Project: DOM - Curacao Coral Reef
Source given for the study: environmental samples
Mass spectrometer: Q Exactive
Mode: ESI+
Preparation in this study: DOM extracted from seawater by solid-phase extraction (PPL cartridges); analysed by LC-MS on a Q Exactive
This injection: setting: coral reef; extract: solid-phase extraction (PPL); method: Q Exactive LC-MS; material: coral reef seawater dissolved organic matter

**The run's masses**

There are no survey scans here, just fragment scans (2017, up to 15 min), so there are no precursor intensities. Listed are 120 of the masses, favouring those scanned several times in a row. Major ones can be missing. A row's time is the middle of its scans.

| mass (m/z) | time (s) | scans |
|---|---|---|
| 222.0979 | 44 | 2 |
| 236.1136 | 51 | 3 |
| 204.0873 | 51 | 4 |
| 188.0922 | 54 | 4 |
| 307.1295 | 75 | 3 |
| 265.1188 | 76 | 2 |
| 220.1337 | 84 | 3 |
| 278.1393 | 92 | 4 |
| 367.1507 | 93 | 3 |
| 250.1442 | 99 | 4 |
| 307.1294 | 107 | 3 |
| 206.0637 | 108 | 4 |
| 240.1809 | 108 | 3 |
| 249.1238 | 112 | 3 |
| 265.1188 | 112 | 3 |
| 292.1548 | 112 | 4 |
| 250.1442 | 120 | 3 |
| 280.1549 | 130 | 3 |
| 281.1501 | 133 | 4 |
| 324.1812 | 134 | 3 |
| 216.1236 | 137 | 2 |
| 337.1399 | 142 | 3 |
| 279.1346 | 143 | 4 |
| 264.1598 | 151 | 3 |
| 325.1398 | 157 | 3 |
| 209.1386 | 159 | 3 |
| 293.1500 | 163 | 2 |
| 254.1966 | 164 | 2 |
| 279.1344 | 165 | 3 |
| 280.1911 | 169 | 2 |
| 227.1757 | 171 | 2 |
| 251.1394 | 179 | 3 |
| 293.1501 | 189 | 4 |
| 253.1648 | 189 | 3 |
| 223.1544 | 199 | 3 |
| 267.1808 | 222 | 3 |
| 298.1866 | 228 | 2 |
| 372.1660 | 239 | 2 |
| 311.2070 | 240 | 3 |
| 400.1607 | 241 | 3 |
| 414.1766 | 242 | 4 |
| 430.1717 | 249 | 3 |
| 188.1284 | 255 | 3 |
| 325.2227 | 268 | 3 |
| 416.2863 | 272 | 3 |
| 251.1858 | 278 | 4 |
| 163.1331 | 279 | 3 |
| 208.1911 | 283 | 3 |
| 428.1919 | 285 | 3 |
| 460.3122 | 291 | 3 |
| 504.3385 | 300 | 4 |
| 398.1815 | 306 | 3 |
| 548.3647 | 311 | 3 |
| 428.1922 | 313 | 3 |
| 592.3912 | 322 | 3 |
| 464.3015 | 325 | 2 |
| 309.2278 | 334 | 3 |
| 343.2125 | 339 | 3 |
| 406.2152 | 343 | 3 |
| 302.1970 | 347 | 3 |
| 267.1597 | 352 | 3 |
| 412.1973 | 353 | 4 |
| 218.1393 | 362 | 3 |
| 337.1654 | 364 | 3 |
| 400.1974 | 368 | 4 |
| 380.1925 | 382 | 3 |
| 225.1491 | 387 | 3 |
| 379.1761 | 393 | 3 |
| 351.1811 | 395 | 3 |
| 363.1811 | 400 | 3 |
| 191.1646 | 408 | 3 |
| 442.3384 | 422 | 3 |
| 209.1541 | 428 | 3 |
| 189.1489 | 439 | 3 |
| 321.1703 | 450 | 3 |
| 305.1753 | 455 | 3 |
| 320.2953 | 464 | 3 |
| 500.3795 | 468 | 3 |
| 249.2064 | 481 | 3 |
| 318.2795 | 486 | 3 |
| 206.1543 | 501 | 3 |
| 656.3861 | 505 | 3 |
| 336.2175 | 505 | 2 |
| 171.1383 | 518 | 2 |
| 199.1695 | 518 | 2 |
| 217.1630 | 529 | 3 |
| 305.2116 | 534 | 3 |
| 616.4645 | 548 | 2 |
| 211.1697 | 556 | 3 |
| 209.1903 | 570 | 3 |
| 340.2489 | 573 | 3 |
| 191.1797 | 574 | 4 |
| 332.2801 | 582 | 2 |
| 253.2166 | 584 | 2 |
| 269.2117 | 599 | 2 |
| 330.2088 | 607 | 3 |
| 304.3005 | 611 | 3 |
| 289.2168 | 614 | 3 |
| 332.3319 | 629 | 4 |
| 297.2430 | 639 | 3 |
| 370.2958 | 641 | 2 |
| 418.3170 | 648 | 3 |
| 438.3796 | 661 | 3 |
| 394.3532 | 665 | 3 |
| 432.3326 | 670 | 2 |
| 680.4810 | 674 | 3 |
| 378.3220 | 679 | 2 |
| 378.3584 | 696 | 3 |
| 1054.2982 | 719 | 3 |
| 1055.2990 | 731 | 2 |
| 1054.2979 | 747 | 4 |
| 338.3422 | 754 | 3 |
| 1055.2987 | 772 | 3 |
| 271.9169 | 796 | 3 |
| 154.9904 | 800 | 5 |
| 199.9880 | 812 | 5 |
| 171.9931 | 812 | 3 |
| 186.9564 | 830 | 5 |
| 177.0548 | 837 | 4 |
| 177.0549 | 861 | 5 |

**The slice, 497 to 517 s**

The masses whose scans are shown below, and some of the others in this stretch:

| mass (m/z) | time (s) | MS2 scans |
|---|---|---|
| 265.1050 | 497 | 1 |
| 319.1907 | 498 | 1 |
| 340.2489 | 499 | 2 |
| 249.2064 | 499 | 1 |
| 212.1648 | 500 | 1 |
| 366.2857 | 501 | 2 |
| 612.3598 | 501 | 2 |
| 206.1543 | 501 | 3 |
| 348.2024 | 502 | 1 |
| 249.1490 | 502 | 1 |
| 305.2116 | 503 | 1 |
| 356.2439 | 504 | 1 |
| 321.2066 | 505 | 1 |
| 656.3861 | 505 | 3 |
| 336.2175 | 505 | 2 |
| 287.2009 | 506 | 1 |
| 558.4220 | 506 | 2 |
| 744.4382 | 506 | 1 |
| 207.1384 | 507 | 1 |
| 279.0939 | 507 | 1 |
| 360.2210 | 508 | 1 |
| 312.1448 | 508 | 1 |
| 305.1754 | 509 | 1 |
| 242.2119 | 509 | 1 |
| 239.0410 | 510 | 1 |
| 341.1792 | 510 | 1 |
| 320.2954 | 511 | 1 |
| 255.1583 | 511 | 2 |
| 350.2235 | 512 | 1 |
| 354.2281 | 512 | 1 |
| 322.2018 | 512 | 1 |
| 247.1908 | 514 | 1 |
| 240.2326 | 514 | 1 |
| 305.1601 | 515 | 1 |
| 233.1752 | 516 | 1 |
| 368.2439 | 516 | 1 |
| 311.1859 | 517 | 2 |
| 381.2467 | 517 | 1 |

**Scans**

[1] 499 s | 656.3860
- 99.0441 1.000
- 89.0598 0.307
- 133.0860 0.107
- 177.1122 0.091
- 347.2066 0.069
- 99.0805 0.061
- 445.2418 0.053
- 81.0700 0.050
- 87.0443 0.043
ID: C30H58NO14+; most likely C30H54O14 as [M+NH4]+. No structure assigned. Estimated probability 0.98. Class: Carboxylic acids and derivatives.
Peak assignments: 347.2066 C17H31O7+; 177.1122 C8H17O4+; 133.0860 C6H13O3+; 99.0805 C6H11O+; 99.0441 C5H7O2+; 89.0598 C4H9O2+; 87.0443 C4H7O2+; 81.0700 C6H9+

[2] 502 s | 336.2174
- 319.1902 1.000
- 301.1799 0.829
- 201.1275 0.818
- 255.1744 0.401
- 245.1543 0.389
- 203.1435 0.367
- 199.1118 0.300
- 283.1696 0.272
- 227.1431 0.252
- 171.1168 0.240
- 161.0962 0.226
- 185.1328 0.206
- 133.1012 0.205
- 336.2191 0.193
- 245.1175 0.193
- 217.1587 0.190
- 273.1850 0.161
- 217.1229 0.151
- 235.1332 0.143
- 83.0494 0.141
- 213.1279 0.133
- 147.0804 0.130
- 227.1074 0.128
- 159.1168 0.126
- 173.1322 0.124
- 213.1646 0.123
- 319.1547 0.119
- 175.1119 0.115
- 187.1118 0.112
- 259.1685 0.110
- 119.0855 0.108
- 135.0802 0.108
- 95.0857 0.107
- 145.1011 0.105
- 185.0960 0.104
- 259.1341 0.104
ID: C19H30NO4+; most likely C19H26O4 as [M+NH4]+. No structure assigned. Estimated probability 0.99.
Peak assignments: 336.2191 C19H30NO4+ precursor; 319.1902 C19H27O4+ loss of NH3; 301.1799 C19H25O3+ loss of H2O + NH3; 283.1696 C19H23O2+ loss of 2 H2O + NH3; 273.1850 C18H25O2+ loss of CH5NO2; 259.1341 C16H19O3+; 255.1744 C18H23O+; 245.1543 C16H21O2+ loss of C3H9NO2; 235.1332 C14H19O3+; 227.1431 C16H19O+; 217.1587 C15H21O+; 217.1229 C14H17O2+; 213.1646 C16H21+; 203.1435 C14H19O+; 201.1275 C14H17O+; 187.1118 C13H15O+; 185.1328 C14H17+; 175.1119 C12H15O+; 173.1322 C13H17+; 171.1168 C13H15+; 161.0962 C11H13O+; 159.1168 C12H15+; 147.0804 C10H11O+; 145.1011 C11H13+; 135.0802 C9H11O+; 133.1012 C10H13+; 119.0855 C9H11+; 95.0857 C7H11+; 83.0494 C5H7O+

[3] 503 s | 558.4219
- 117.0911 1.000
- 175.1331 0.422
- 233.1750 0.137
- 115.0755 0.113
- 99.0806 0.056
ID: Tentatively PPG (9), CC(O)COC(C)COC(C)COC(C)COC(C)COC(C)COC(C)COC(C)COC(C)CO (C27H56O10, [M+NH4]+). Estimated probability 0.67. Class: Organooxygen compounds.
Peak assignments: 233.1750 C12H25O4+; 175.1331 C9H19O3+; 117.0911 C6H13O2+; 115.0755 C6H11O2+; 99.0806 C6H11O+
Candidates for C27H56O10 [M+NH4]+, with the chance of each: PPG (9), CC(O)COC(C)COC(C)COC(C)COC(C)COC(C)COC(C)COC(C)COC(C)CO: 67%; none of these: 33%

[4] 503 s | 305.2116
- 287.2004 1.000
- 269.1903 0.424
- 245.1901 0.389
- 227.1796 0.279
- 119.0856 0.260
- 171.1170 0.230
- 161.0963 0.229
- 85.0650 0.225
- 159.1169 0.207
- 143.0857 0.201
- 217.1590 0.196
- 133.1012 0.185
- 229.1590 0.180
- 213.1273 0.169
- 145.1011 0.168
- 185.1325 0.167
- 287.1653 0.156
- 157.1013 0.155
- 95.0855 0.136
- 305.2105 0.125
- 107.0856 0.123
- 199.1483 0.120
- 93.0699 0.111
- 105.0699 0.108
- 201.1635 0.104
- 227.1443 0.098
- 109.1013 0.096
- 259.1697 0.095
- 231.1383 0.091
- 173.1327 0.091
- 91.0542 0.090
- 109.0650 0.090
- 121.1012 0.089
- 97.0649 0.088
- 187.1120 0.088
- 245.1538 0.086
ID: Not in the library, but it fragments like parthenolide (C=C1C(=O)OC2C1CCC(C)=CCCC1(C)OC21) offset by +56.0626 = +C4H8. Ion C19H29O3+, neutral C19H28O3. The formula is firmer than the structure.
Peak assignments: 305.2105 C19H29O3+ precursor; 287.2004 C19H27O2+ loss of H2O; 269.1903 C19H25O+ loss of 2 H2O; 259.1697 C17H23O2+ loss of C2H6O; 245.1901 C17H25O+ loss of C2H4O2; 245.1538 C16H21O2+ loss of C3H8O; 231.1383 C15H19O2+ loss of C4H10O; 229.1590 C16H21O+ loss of C3H8O2; 227.1796 C17H23+ loss of C2H6O3; 217.1590 C15H21O+ loss of C4H8O2; 201.1635 C15H21+; 199.1483 C15H19+; 185.1325 C14H17+; 173.1327 C13H17+; 171.1170 C13H15+; 161.0963 C11H13O+; 159.1169 C12H15+; 157.1013 C12H13+; 145.1011 C11H13+; 143.0857 C11H11+; 133.1012 C10H13+; 121.1012 C9H13+; 119.0856 C9H11+; 109.1013 C8H13+; 109.0650 C7H9O+; 107.0856 C8H11+; 105.0699 C8H9+; 95.0855 C7H11+; 93.0699 C7H9+; 91.0542 C7H7+

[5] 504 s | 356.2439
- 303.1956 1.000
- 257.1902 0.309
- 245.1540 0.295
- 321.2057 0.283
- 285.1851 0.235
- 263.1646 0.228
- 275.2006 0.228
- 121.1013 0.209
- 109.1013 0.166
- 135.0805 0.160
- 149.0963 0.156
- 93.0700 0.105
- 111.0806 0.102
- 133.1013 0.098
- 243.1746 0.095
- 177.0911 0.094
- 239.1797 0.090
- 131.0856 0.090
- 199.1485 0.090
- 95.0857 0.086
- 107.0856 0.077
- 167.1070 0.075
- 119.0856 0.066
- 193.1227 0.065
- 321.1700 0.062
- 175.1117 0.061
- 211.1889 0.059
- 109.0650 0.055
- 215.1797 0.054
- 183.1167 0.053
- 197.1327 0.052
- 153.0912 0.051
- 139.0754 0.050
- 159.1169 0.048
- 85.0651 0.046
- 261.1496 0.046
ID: C19H34NO5+; most likely C19H30O5 as [M+NH4]+. No structure assigned. Estimated probability 0.99.
Peak assignments: 321.2057 C19H29O4+ loss of H2O + NH3; 303.1956 C19H27O3+ loss of 2 H2O + NH3; 285.1851 C19H25O2+; 275.2006 C18H27O2+; 263.1646 C16H23O3+; 261.1496 C16H21O3+; 257.1902 C18H25O+; 245.1540 C16H21O2+; 243.1746 C17H23O+; 239.1797 C18H23+; 215.1797 C16H23+; 193.1227 C12H17O2+; 183.1167 C14H15+; 177.0911 C11H13O2+; 175.1117 C12H15O+; 167.1070 C10H15O2+; 159.1169 C12H15+; 153.0912 C9H13O2+; 149.0963 C10H13O+; 139.0754 C8H11O2+; 135.0805 C9H11O+; 133.1013 C10H13+; 131.0856 C10H11+; 121.1013 C9H13+; 119.0856 C9H11+; 111.0806 C7H11O+; 109.1013 C8H13+; 109.0650 C7H9O+; 107.0856 C8H11+; 95.0857 C7H11+; 93.0700 C7H9+; 85.0651 C5H9O+

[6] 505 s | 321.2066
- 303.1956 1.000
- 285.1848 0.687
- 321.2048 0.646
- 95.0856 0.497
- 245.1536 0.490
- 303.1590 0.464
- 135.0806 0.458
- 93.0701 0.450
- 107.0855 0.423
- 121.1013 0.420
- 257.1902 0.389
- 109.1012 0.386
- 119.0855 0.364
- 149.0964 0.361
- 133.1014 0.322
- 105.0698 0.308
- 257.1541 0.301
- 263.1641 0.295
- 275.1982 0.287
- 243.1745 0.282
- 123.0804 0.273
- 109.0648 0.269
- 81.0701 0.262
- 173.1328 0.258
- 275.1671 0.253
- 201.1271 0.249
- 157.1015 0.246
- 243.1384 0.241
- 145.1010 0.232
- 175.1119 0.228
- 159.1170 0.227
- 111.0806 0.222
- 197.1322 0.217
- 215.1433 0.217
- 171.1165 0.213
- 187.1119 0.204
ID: Elutes with scan 5, and the two masses fit one molecule, C19H30O5, as [M+NH4]+ there and [M+H-H2O]+ here. The ion is then C19H29O4+.
Peak assignments: 321.2048 C19H29O4+ precursor; 303.1956 C19H27O3+ loss of H2O; 285.1848 C19H25O2+ loss of 2 H2O; 263.1641 C16H23O3+ loss of C3H6O; 257.1902 C18H25O+ loss of CH2O2 + H2O; 257.1541 C17H21O2+; 245.1536 C16H21O2+ loss of C3H8O2; 243.1745 C17H23O+ loss of C2H6O3; 243.1384 C16H19O2+; 215.1433 C15H19O+; 201.1271 C14H17O+; 187.1119 C13H15O+; 175.1119 C12H15O+; 173.1328 C13H17+; 171.1165 C13H15+; 159.1170 C12H15+; 157.1015 C12H13+; 149.0964 C10H13O+; 145.1010 C11H13+; 135.0806 C9H11O+; 133.1014 C10H13+; 123.0804 C8H11O+; 121.1013 C9H13+; 119.0855 C9H11+; 111.0806 C7H11O+; 109.1012 C8H13+; 109.0648 C7H9O+; 107.0855 C8H11+; 105.0698 C8H9+; 95.0856 C7H11+; 93.0701 C7H9+; 81.0701 C6H9+

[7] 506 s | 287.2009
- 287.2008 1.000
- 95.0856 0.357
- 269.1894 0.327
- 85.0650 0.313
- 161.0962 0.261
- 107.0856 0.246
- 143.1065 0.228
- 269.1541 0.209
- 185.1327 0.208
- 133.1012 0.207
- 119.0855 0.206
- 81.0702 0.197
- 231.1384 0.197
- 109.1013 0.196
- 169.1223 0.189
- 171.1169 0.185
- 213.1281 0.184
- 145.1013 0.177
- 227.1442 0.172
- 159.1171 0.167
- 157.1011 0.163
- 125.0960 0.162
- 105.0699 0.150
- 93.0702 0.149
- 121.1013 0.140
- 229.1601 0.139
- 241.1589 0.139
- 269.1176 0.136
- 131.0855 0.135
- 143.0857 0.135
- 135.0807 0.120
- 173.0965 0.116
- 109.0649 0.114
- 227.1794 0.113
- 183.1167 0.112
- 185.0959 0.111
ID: The ion is C19H27O2+. Estimated probability 1.00.
Peak assignments: 287.2008 C19H27O2+ precursor; 269.1894 C19H25O+ loss of H2O; 241.1589 C17H21O+ loss of C2H6O; 231.1384 C15H19O2+ loss of C4H8; 227.1794 C17H23+ loss of C2H4O2; 227.1442 C16H19O+ loss of C3H8O; 213.1281 C15H17O+ loss of C4H10O; 185.1327 C14H17+; 185.0959 C13H13O+; 183.1167 C14H15+; 173.0965 C12H13O+; 171.1169 C13H15+; 169.1223 C10H17O2+; 161.0962 C11H13O+; 159.1171 C12H15+; 157.1011 C12H13+; 145.1013 C11H13+; 143.1065 C8H15O2+; 143.0857 C11H11+; 135.0807 C9H11O+; 133.1012 C10H13+; 131.0855 C10H11+; 125.0960 C8H13O+; 121.1013 C9H13+; 119.0855 C9H11+; 109.1013 C8H13+; 109.0649 C7H9O+; 107.0856 C8H11+; 105.0699 C8H9+; 95.0856 C7H11+; 93.0702 C7H9+; 85.0650 C5H9O+; 81.0702 C6H9+

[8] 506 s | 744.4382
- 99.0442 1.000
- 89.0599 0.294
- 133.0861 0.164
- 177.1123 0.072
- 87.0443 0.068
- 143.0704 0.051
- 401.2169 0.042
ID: C34H66NO16+; most likely C34H62O16 as [M+NH4]+. No structure assigned. Estimated probability 0.99.
Peak assignments: 401.2169 C20H33O8+; 177.1123 C8H17O4+; 143.0704 C7H11O3+; 133.0861 C6H13O3+; 99.0442 C5H7O2+; 89.0599 C4H9O2+; 87.0443 C4H7O2+

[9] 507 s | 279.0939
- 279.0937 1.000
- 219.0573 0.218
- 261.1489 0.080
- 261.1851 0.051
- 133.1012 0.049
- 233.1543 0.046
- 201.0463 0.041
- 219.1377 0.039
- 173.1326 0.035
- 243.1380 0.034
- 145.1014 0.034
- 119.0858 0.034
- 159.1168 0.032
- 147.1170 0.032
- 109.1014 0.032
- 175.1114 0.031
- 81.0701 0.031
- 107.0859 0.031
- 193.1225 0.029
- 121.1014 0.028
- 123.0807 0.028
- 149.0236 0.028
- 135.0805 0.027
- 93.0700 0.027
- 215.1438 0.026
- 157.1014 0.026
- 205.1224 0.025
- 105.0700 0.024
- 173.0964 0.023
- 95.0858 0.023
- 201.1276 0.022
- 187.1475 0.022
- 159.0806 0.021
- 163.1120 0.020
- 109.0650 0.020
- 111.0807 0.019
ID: Best ion formula, uncertain: C18H16OP+.

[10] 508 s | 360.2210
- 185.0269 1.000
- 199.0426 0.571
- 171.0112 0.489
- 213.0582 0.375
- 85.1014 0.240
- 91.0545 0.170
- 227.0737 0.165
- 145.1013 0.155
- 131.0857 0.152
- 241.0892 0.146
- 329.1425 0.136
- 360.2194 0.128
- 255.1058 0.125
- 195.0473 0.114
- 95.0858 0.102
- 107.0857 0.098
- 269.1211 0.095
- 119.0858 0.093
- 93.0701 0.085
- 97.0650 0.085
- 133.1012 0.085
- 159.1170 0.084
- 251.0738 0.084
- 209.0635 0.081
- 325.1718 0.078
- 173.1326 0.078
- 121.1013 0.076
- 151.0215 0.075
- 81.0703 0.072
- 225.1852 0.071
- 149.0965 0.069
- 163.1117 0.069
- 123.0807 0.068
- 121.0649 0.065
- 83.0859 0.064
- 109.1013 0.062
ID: C18H34NO4S+; most likely C18H30O4S as [M+NH4]+. No structure assigned. Estimated probability 0.77.
Peak assignments: 360.2194 C18H34NO4S+ precursor; 225.1852 C14H25O2+; 195.0473 C10H11O2S+; 185.0269 C8H9O3S+; 173.1326 C13H17+; 171.0112 C7H7O3S+; 163.1117 C11H15O+; 159.1170 C12H15+; 151.0215 C8H7OS+; 149.0965 C10H13O+; 145.1013 C11H13+; 133.1012 C10H13+; 131.0857 C10H11+; 123.0807 C8H11O+; 121.1013 C9H13+; 121.0649 C8H9O+; 119.0858 C9H11+; 109.1013 C8H13+; 107.0857 C8H11+; 97.0650 C6H9O+; 95.0858 C7H11+; 93.0701 C7H9+; 91.0545 C7H7+; 85.1014 C6H13+; 83.0859 C6H11+; 81.0703 C6H9+

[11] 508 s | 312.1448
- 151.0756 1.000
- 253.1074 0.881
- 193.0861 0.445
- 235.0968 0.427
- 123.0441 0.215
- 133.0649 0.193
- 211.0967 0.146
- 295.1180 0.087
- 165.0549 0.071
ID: [M+NH4]+ of C15H18O6; a weak lead is 3-(3,4-diacetyloxyphenyl)propyl acetate, CC(=O)OCCCc1ccc(OC(C)=O)c(OC(C)=O)c1 or something close to it. Estimated probability 0.51. Class: Phenol esters.
Peak assignments: 295.1180 C15H19O6+ loss of NH3; 253.1074 C13H17O5+ loss of C2H5NO; 235.0968 C13H15O4+ loss of C2H7NO2; 211.0967 C11H15O4+; 193.0861 C11H13O3+; 165.0549 C9H9O3+; 151.0756 C9H11O2+; 133.0649 C9H9O+; 123.0441 C7H7O2+
Candidates for C15H18O6 [M+NH4]+, with the chance of each: 3-(3,4-diacetyloxyphenyl)propyl acetate, CC(=O)OCCCc1ccc(OC(C)=O)c(OC(C)=O)c1: 16%; none of these: 84%

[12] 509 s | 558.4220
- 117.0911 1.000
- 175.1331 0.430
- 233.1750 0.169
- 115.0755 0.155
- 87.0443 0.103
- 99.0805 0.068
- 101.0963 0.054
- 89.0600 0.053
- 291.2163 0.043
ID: Tentatively PPG (9), CC(O)COC(C)COC(C)COC(C)COC(C)COC(C)COC(C)COC(C)COC(C)CO (C27H56O10, [M+NH4]+). Estimated probability 0.66. Class: Organooxygen compounds.
Peak assignments: 291.2163 C15H31O5+; 233.1750 C12H25O4+; 175.1331 C9H19O3+; 117.0911 C6H13O2+; 115.0755 C6H11O2+; 101.0963 C6H13O+; 99.0805 C6H11O+; 89.0600 C4H9O2+; 87.0443 C4H7O2+
Candidates for C27H56O10 [M+NH4]+, with the chance of each: PPG (9), CC(O)COC(C)COC(C)COC(C)COC(C)COC(C)COC(C)COC(C)COC(C)CO: 66%; none of these: 34%

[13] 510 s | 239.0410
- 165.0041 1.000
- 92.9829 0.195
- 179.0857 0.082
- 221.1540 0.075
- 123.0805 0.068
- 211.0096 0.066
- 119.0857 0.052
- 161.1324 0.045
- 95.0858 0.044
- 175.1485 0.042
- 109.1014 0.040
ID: Best ion formula, uncertain: C8H15O4S2+. This ion alone may not settle the call. Estimated probability 0.77.
Peak assignments: 211.0096 C6H11O4S2+ loss of C2H4; 165.0041 C5H9O2S2+ loss of C3H6O2; 123.0805 C8H11O+; 109.1014 C8H13+; 95.0858 C7H11+; 92.9829 C2H5S2+

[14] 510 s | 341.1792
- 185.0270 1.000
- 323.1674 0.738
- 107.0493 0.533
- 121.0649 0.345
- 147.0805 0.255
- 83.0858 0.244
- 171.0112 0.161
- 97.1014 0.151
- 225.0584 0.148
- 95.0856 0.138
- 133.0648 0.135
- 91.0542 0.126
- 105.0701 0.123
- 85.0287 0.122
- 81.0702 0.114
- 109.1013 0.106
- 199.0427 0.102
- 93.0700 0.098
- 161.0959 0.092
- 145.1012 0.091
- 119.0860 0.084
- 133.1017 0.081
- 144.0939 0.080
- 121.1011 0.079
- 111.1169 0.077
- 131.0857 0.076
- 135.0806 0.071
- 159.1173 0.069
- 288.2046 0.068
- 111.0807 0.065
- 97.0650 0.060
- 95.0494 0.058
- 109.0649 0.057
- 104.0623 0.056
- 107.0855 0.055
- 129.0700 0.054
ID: Best ion formula, uncertain: C18H29O4S+. Estimated probability 0.76.
Peak assignments: 323.1674 C18H27O3S+ loss of H2O; 225.0584 C11H13O3S+; 199.0427 C9H11O3S+; 185.0270 C8H9O3S+; 171.0112 C7H7O3S+; 161.0959 C11H13O+; 159.1173 C12H15+; 147.0805 C10H11O+; 145.1012 C11H13+; 135.0806 C9H11O+; 133.1017 C10H13+; 133.0648 C9H9O+; 131.0857 C10H11+; 129.0700 C10H9+; 121.1011 C9H13+; 121.0649 C8H9O+; 119.0860 C9H11+; 111.1169 C8H15+; 111.0807 C7H11O+; 109.1013 C8H13+; 109.0649 C7H9O+; 107.0855 C8H11+; 107.0493 C7H7O+; 105.0701 C8H9+; 97.1014 C7H13+; 97.0650 C6H9O+; 95.0856 C7H11+; 95.0494 C6H7O+; 93.0700 C7H9+; 91.0542 C7H7+; 85.0287 C4H5O2+; 83.0858 C6H11+; 81.0702 C6H9+

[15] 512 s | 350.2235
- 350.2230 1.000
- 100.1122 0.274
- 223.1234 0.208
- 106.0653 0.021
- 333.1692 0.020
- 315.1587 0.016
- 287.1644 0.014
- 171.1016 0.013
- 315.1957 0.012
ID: Best ion formula, uncertain: C22H28N3O+. A better scan would help confirm this. Estimated probability 0.78.
Peak assignments: 350.2230 C22H28N3O+ precursor; 223.1234 C15H15N2+; 106.0653 C7H8N+; 100.1122 C6H14N+

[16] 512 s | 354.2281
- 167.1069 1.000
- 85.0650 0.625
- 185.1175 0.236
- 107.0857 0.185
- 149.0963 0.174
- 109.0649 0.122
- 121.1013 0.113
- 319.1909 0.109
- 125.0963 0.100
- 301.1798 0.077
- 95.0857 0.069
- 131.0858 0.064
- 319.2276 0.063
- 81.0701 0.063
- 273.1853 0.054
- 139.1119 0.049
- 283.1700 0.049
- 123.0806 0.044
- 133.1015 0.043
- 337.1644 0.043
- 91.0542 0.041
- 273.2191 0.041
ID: C19H32NO5+; most likely C19H28O5 as [M+NH4]+. No structure assigned. Estimated probability 0.93.
Peak assignments: 319.1909 C19H27O4+ loss of H2O + NH3; 301.1798 C19H25O3+ loss of 2 H2O + NH3; 283.1700 C19H23O2+; 273.1853 C18H25O2+; 185.1175 C10H17O3+; 167.1069 C10H15O2+; 149.0963 C10H13O+; 139.1119 C9H15O+; 133.1015 C10H13+; 131.0858 C10H11+; 125.0963 C8H13O+; 123.0806 C8H11O+; 121.1013 C9H13+; 109.0649 C7H9O+; 107.0857 C8H11+; 95.0857 C7H11+; 91.0542 C7H7+; 85.0650 C5H9O+; 81.0701 C6H9+
Candidates for C19H28O5 [M+NH4]+, with the chance of each: COC(=O)CC1CCC2(CC1)OOC1(O2)C2CC3CC(C2)CC1C3: 6%; O=C(O)CCC1CCC2(CC1)OOC1(O2)C2CC3CC(C2)CC1C3: 5%; O=C(O)CC1CCC2(CC1)COC1(OO2)C2CC3CC(C2)CC1C3: 4%; none of these: 85%

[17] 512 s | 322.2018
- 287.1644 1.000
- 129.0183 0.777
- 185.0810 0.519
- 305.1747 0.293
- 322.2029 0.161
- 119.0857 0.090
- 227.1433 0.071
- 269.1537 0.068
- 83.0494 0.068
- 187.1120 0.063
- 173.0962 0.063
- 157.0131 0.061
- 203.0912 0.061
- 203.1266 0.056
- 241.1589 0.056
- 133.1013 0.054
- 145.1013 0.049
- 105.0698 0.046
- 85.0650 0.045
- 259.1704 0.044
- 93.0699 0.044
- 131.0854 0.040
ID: C18H28NO4+; most likely C18H24O4 as [M+NH4]+. No structure assigned. Estimated probability 0.98.
Peak assignments: 322.2029 C18H28NO4+ precursor; 305.1747 C18H25O4+ loss of NH3; 287.1644 C18H23O3+ loss of H2O + NH3; 269.1537 C18H21O2+ loss of 2 H2O + NH3; 259.1704 C17H23O2+ loss of CH5NO2; 241.1589 C17H21O+; 227.1433 C16H19O+; 187.1120 C13H15O+; 185.0810 C9H13O4+; 173.0962 C12H13O+; 145.1013 C11H13+; 133.1013 C10H13+; 131.0854 C10H11+; 129.0183 C5H5O4+; 119.0857 C9H11+; 105.0698 C8H9+; 93.0699 C7H9+; 85.0650 C5H9O+; 83.0494 C5H7O+

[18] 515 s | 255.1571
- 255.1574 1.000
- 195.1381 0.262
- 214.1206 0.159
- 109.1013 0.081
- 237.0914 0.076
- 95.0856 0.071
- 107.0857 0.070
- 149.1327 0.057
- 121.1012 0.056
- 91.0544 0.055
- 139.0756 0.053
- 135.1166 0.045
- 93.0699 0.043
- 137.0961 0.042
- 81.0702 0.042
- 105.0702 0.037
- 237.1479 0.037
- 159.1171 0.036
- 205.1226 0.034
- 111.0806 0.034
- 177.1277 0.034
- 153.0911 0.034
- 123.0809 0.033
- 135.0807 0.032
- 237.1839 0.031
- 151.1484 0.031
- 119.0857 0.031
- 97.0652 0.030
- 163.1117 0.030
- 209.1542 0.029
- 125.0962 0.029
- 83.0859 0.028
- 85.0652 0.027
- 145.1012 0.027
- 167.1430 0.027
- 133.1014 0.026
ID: C12H24NaO4+; most likely C12H24O4 as [M+Na]+. No structure assigned. Estimated probability 0.73.
Peak assignments: 255.1574 C12H24NaO4+ precursor; 195.1381 C12H19O2+; 177.1277 C12H17O+; 167.1430 C11H19O+; 163.1117 C11H15O+; 159.1171 C12H15+; 153.0911 C9H13O2+; 151.1484 C11H19+; 149.1327 C11H17+; 145.1012 C11H13+; 139.0756 C8H11O2+; 137.0961 C9H13O+; 135.1166 C10H15+; 135.0807 C9H11O+; 133.1014 C10H13+; 125.0962 C8H13O+; 123.0809 C8H11O+; 121.1012 C9H13+; 119.0857 C9H11+; 111.0806 C7H11O+; 109.1013 C8H13+; 107.0857 C8H11+; 105.0702 C8H9+; 97.0652 C6H9O+; 95.0856 C7H11+; 93.0699 C7H9+; 91.0544 C7H7+; 85.0652 C5H9O+; 83.0859 C6H11+; 81.0702 C6H9+

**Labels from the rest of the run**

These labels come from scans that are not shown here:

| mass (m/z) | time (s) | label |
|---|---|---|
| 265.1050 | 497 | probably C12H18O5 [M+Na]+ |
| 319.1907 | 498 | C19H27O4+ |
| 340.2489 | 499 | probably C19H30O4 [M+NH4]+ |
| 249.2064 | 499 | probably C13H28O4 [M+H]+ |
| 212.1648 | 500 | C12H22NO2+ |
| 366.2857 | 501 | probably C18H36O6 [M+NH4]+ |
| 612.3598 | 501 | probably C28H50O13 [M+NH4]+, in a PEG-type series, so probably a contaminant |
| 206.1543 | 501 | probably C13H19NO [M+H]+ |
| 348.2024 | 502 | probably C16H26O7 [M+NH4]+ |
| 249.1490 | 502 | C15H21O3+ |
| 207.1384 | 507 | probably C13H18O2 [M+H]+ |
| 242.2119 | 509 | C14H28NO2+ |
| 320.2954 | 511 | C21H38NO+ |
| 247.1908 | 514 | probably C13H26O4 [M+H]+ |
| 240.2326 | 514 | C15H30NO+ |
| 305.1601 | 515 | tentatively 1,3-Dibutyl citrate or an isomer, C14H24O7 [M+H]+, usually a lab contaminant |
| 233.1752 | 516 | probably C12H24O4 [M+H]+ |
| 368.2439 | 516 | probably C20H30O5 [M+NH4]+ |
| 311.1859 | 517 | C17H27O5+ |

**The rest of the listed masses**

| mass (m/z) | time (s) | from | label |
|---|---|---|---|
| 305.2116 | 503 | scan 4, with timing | probably [M+H-H2O]+ of the molecule that gives 340.2489 (C19H30O4) |
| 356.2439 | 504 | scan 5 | probably C19H30O5 [M+NH4]+ |
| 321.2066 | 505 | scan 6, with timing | probably [M+H-H2O]+ of the molecule that gives 356.2439 (C19H30O5) |
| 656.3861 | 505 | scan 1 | probably C30H54O14 [M+NH4]+, in a PEG-type series, so probably a contaminant |
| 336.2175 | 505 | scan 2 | probably C19H26O4 [M+NH4]+ |
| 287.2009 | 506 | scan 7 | C19H27O2+ |
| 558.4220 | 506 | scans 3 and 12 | tentatively PPG (9), C27H56O10 [M+NH4]+, usually a lab contaminant |
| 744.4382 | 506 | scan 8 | probably C34H62O16 [M+NH4]+ |
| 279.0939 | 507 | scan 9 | tentatively C18H16OP+ |
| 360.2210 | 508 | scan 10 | probably C18H30O4S [M+NH4]+ |
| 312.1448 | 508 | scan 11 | tentatively 3-(3,4-diacetyloxyphenyl)propyl acetate or an isomer, C15H18O6 [M+NH4]+ |
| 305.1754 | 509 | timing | probably [M+H]+ of the molecule that gives 322.2018 (C18H24O4) |
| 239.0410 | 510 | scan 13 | tentatively C8H15O4S2+ |
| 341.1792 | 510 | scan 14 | tentatively C18H29O4S+ |
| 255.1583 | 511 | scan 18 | probably C12H24O4 [M+Na]+ |
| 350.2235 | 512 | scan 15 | tentatively C22H28N3O+ |
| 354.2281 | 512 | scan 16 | probably C19H28O5 [M+NH4]+ |
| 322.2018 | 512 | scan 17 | probably C18H24O4 [M+NH4]+ |
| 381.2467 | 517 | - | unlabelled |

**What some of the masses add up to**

- At 499 s, 2 masses probably come from one molecule, C19H30O4: 340.2489 [M+NH4]+ and 305.2116 [M+H-H2O]+.
- At 504 s, 2 masses probably come from one molecule, C19H30O5: 356.2439 [M+NH4]+ and 321.2066 [M+H-H2O]+.
- At 512 s, 2 masses probably come from one molecule, C18H24O4: 322.2018 [M+NH4]+ and 305.1754 [M+H]+.